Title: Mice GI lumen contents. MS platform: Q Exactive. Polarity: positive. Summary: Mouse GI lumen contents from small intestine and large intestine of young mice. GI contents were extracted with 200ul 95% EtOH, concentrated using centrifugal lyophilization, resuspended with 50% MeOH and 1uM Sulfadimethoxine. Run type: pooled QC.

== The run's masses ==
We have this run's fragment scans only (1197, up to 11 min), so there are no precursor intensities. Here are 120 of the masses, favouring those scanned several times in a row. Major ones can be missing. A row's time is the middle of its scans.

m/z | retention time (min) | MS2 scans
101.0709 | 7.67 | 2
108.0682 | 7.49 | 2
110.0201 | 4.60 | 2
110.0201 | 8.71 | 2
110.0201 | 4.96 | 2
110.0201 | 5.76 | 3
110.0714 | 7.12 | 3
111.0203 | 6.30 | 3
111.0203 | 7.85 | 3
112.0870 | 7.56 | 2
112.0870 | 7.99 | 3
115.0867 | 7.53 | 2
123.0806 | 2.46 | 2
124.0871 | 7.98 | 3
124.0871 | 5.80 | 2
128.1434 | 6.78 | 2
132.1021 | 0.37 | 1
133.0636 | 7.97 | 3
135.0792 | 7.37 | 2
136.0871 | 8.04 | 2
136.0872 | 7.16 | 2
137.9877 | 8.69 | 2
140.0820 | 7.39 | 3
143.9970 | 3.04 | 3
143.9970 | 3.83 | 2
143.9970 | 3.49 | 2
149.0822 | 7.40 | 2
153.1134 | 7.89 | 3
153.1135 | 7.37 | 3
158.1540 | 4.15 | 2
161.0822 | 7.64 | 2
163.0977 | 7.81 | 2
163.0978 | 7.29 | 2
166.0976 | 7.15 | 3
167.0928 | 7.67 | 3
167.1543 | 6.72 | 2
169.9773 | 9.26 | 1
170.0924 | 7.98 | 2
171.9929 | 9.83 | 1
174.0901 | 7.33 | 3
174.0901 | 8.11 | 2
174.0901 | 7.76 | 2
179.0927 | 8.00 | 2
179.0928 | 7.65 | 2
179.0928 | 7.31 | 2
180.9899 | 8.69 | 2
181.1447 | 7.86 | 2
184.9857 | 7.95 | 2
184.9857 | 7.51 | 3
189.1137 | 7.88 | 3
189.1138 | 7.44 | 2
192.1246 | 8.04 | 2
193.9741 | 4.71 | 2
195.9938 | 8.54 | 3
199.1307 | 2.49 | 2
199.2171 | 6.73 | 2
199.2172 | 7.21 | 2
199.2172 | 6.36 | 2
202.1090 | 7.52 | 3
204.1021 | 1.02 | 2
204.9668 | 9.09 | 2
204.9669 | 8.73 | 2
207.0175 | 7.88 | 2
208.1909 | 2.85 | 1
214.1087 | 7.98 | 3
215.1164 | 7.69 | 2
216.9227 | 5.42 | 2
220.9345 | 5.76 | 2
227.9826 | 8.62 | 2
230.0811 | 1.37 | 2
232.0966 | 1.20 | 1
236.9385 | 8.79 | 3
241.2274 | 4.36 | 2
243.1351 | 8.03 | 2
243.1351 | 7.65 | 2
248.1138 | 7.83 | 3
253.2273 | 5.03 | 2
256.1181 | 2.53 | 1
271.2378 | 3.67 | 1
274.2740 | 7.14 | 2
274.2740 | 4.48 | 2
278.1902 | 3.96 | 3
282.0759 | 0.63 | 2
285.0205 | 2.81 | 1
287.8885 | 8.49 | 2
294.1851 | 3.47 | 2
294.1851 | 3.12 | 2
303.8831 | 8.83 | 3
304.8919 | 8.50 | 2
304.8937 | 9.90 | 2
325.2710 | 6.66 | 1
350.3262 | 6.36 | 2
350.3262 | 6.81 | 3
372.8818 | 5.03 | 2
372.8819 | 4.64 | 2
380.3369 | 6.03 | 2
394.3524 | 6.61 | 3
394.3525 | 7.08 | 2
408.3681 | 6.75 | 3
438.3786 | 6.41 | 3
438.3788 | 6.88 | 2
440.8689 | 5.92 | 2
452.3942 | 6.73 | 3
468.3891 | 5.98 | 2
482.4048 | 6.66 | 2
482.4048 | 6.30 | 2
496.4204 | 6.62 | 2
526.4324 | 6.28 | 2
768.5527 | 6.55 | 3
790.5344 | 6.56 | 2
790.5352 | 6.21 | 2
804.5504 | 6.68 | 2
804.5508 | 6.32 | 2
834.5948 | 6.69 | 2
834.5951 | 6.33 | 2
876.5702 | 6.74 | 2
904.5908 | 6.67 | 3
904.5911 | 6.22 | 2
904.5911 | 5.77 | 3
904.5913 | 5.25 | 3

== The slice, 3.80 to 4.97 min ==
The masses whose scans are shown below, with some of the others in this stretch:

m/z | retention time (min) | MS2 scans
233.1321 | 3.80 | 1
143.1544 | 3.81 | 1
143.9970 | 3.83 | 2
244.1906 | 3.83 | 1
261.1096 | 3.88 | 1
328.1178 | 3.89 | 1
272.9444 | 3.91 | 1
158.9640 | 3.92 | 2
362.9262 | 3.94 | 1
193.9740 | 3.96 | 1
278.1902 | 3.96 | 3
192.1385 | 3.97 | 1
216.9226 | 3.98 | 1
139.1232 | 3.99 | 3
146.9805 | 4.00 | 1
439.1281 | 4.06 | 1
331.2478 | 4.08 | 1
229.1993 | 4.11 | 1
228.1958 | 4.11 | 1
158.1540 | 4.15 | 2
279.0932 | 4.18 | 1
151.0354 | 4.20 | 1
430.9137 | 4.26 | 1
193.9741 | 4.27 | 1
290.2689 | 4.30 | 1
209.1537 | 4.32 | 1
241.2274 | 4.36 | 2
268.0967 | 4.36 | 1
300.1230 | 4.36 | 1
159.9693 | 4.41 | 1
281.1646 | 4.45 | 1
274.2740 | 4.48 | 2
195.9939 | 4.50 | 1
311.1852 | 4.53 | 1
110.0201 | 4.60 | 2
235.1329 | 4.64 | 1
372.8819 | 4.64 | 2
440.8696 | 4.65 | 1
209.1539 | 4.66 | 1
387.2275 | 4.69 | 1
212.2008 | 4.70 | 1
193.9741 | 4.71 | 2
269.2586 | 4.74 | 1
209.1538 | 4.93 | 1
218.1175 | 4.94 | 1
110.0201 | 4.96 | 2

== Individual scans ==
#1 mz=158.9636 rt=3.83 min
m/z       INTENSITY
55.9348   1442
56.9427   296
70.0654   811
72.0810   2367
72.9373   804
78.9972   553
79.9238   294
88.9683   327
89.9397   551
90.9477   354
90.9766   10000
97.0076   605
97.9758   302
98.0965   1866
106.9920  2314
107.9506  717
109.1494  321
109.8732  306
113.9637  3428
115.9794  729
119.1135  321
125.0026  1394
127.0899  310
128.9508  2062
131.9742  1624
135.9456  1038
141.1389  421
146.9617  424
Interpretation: Reads as salt cluster ion. A better scan would help confirm this.

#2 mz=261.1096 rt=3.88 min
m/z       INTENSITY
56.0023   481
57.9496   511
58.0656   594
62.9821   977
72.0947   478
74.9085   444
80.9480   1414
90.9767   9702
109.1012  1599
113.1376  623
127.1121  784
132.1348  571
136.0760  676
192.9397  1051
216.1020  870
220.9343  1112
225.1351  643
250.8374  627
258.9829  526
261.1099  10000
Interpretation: Ion formula C13H18NaO4+; adduct and structure open. Another ion of the same compound would help confirm this. Some main peaks are unassigned, so the spectrum may be mixed.

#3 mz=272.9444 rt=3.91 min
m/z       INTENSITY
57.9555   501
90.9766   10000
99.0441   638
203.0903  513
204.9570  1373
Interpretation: Reads as inorganic or metal-containing ion. A better scan would help confirm this.

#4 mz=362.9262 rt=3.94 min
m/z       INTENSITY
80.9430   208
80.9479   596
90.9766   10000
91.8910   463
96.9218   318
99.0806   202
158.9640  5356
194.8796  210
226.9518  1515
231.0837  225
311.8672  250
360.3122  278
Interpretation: Reads as salt cluster ion.

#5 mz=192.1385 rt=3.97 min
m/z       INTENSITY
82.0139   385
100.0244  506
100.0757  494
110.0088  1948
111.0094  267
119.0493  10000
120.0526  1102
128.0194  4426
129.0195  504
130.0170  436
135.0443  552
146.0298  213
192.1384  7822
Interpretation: Ion formula C12H18NO+; adduct and structure open.
Assigned peaks:
- 100.0757 = C5H10NO+ (C7H8 lost)
- 119.0493 = C8H7O+ (C4H11N lost)
- 192.1384 = C12H18NO+ (precursor)

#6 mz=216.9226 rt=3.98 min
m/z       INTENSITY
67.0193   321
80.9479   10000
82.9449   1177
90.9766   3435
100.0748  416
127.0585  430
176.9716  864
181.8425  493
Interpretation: Likely salt cluster ion: C2O2ClF3Na3+.

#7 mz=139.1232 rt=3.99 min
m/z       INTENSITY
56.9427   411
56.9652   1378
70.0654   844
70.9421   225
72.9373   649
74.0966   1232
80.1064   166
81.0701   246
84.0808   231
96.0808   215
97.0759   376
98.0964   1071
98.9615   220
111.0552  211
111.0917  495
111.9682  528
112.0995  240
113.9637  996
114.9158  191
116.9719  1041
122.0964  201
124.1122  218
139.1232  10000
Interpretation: Ion formula probably C8H15N2+. This spectrum alone may not be enough to confirm it.

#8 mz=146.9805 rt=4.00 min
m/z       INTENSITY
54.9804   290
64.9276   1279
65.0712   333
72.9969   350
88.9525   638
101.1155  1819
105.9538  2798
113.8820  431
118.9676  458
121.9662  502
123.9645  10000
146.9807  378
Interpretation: Reads as inorganic or metal-containing ion.

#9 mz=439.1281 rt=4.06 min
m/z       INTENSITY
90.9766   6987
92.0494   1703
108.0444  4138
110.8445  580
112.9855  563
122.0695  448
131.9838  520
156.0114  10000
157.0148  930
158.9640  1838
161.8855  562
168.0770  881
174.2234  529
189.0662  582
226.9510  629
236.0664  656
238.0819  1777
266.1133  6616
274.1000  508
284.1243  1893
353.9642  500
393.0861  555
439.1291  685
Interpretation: Fragments with one fitting formula: 168.0770 C7H10N3O2+, 108.0444 C6H6NO+, 92.0494 C6H6N+.

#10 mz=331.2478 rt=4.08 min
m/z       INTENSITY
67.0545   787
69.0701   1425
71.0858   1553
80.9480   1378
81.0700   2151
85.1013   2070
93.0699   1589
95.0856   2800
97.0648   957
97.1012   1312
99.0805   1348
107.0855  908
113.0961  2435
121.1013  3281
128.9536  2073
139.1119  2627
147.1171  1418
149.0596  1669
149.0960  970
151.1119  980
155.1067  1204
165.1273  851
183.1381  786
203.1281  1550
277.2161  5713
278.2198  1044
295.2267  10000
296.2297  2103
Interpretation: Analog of FA 18:1;O2; mass difference +15.9949, +O. That gives C18H34O5 ([M+H]+). The scaffold is a hypothesis.
Assigned peaks:
- 67.0545 = C5H7+
- 69.0701 = C5H9+
- 71.0858 = C5H11+
- 81.0700 = C6H9+
- 85.1013 = C6H13+
- 93.0699 = C7H9+
- 95.0856 = C7H11+
- 97.0648 = C6H9O+
- 97.1012 = C7H13+
- 99.0805 = C6H11O+
- 107.0855 = C8H11+
- 113.0961 = C7H13O+
- 121.1013 = C9H13+
- 139.1119 = C9H15O+
- 147.1171 = C11H15+
- 149.0596 = C9H9O2+
- 149.0960 = C10H13O+
- 151.1119 = C10H15O+
- 165.1273 = C11H17O+
- 183.1381 = C11H19O2+
- 203.1281 = C10H19O4+
- 277.2161 = C18H29O2+ (3 H2O lost)
- 295.2267 = C18H31O3+ (2 H2O lost)

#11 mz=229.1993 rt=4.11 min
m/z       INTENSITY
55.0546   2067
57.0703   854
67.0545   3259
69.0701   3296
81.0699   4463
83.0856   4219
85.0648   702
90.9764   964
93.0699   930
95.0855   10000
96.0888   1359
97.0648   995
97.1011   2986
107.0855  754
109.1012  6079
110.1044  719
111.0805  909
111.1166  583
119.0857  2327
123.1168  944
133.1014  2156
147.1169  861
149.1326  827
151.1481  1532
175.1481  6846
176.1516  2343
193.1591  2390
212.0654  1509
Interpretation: Ion formula C13H26NO2+; adduct and structure open. What was isolated is the M+1 isotope of that ion.

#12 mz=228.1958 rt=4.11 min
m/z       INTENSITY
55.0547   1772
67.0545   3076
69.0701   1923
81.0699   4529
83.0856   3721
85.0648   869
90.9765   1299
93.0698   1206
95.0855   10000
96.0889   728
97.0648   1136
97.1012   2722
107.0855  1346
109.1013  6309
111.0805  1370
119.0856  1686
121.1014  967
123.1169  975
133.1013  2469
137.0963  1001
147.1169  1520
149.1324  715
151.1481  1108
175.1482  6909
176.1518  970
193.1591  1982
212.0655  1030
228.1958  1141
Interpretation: Ion formula C13H26NO2+; adduct and structure open.
Assigned peaks:
- 55.0547 = C4H7+
- 67.0545 = C5H7+
- 69.0701 = C5H9+
- 81.0699 = C6H9+
- 83.0856 = C6H11+
- 85.0648 = C5H9O+
- 93.0698 = C7H9+
- 95.0855 = C7H11+
- 97.0648 = C6H9O+
- 97.1012 = C7H13+
- 107.0855 = C8H11+
- 109.1013 = C8H13+
- 111.0805 = C7H11O+
- 119.0856 = C9H11+
- 121.1014 = C9H13+
- 123.1169 = C9H15+
- 133.1013 = C10H13+
- 147.1169 = C11H15+
- 149.1324 = C11H17+
- 151.1481 = C11H19+ (C2H7NO2 lost)
- 175.1482 = C13H19+ (2 H2O + NH3 lost)
- 193.1591 = C13H21O+ (H2O + NH3 lost)
- 228.1958 = C13H26NO2+ (precursor)

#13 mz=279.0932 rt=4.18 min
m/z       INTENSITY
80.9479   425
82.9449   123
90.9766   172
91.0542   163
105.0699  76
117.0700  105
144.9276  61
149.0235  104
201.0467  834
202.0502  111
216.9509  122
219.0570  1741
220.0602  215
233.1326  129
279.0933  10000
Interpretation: Ion formula probably C18H16OP+.

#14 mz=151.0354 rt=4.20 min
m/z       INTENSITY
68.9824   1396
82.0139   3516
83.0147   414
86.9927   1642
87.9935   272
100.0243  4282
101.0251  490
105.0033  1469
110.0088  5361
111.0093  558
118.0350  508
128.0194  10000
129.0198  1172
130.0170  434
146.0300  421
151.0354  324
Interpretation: Likely magnesium adduct ion: MgC5H7N2O2+.

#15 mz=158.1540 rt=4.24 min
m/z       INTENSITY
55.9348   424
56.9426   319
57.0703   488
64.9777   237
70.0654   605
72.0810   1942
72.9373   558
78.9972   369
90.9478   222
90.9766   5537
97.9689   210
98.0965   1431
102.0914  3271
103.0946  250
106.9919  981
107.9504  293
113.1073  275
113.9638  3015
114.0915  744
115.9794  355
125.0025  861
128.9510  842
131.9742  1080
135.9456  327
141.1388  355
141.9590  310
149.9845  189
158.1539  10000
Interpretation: Ion C9H20NO+, likely [M+H]+ of C9H19NO; structure open.

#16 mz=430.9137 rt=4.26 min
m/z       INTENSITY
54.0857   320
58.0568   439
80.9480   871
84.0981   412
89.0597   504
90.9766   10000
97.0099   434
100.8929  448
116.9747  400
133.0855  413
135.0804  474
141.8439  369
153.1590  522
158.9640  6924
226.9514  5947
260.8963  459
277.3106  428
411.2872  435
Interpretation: Reads as salt cluster ion.

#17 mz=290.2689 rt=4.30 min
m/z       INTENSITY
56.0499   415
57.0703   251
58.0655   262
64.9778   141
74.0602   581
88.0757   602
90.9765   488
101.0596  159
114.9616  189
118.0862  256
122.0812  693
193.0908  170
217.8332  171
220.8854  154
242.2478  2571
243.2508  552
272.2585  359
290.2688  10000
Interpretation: Ion C16H36NO3+, likely [M+H]+ of C16H35NO3; structure open.
Structure candidates for C16H35NO3 [M+H]+, most likely first:
- N,N-bis(2-hydroxyethyl)dodecan-1-amine oxide, CCCCCCCCCCCC[N+]([O-])(CCO)CCO: 49%
- other: 51%
Assigned peaks:
- 56.0499 = C3H6N+
- 57.0703 = C4H9+
- 58.0655 = C3H8N+
- 74.0602 = C3H8NO+
- 88.0757 = C4H10NO+
- 101.0596 = C5H9O2+
- 118.0862 = C5H12NO2+
- 122.0812 = C4H12NO3+
- 242.2478 = C15H32NO+ (CH4O2 lost)
- 272.2585 = C16H34NO2+ (H2O lost)
- 290.2688 = C16H36NO3+ (precursor)

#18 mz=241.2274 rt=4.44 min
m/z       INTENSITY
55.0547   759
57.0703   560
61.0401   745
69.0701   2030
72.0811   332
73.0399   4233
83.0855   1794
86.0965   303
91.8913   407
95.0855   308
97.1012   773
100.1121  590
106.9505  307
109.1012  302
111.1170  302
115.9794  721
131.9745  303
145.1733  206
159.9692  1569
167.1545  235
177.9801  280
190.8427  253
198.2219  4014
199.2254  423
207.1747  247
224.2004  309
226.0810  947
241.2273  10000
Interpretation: Ion C14H29N2O+, likely [M+H]+ of C14H28N2O; structure open.
Structure candidates for C14H28N2O [M+H]+, most likely first:
- 5,5-dipentyl-1,3-diazinan-2-one, CCCCCC1(CCCCC)CNC(=O)NC1: 8%
- 4-undecylimidazolidin-2-one, CCCCCCCCCCCC1CNC(=O)N1: 8%
- other: 84%
Assigned peaks:
- 55.0547 = C4H7+
- 57.0703 = C4H9+
- 69.0701 = C5H9+
- 72.0811 = C4H10N+
- 73.0399 = C2H5N2O+
- 83.0855 = C6H11+
- 86.0965 = C5H12N+
- 95.0855 = C7H11+
- 97.1012 = C7H13+
- 100.1121 = C6H14N+
- 109.1012 = C8H13+
- 111.1170 = C8H15+
- 167.1545 = C10H19N2+ (C4H10O lost)
- 198.2219 = C13H28N+ (HNCO lost)
- 224.2004 = C14H26NO+ (NH3 lost)
- 241.2273 = C14H29N2O+ (precursor)

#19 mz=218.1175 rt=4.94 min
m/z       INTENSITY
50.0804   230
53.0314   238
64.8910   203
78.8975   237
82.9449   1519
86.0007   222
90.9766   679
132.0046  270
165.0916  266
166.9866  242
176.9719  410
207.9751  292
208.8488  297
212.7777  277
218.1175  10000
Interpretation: Ion formula probably C13H16NO2+.

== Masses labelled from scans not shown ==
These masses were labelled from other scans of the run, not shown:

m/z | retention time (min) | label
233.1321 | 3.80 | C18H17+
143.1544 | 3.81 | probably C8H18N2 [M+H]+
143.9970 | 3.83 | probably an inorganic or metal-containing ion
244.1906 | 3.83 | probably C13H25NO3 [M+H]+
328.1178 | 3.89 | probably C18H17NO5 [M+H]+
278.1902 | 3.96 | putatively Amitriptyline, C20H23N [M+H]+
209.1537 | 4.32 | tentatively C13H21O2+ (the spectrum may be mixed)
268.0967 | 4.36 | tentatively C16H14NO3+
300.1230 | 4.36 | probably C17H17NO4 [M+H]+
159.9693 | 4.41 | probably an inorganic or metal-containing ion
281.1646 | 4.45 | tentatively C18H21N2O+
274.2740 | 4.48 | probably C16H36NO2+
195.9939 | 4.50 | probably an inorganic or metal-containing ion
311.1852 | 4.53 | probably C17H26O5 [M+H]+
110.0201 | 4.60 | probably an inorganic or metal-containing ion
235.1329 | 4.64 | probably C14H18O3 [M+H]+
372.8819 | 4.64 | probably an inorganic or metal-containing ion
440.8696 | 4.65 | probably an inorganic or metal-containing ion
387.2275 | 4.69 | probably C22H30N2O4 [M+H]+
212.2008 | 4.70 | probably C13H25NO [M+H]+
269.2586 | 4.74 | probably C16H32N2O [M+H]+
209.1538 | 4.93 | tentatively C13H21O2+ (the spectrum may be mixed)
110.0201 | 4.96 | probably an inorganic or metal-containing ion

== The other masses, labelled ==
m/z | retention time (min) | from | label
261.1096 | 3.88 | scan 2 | probably C13H18NaO4+ (the spectrum may be mixed)
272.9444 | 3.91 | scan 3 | probably an inorganic or metal-containing ion
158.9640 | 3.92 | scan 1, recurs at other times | probably a salt cluster ion (perhaps background, or a peak's tail)
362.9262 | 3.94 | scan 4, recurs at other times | probably a salt cluster ion (perhaps background, or a peak's tail)
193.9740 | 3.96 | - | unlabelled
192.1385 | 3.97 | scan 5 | C12H18NO+
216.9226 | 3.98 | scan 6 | probably a salt cluster ion
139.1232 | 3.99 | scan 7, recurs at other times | tentatively C8H15N2+ (perhaps background, or a peak's tail)
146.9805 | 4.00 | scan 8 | probably an inorganic or metal-containing ion
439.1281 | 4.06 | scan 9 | unlabelled
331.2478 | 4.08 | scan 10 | probably C18H34O5 [M+H]+
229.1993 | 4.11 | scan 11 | perhaps an isotope peak of C13H26NO2+
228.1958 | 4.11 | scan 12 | C13H26NO2+
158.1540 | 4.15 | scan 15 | probably C9H19NO [M+H]+
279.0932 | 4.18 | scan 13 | tentatively C18H16OP+
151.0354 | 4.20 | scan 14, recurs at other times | probably a magnesium adduct ion (perhaps background, or a peak's tail)
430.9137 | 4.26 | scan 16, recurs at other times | probably a salt cluster ion (perhaps background, or a peak's tail)
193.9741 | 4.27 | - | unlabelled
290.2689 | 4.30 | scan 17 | probably C16H35NO3 [M+H]+
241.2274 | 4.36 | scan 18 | probably C14H28N2O [M+H]+
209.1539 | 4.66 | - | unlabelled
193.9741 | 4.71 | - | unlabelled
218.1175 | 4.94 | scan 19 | tentatively C13H16NO2+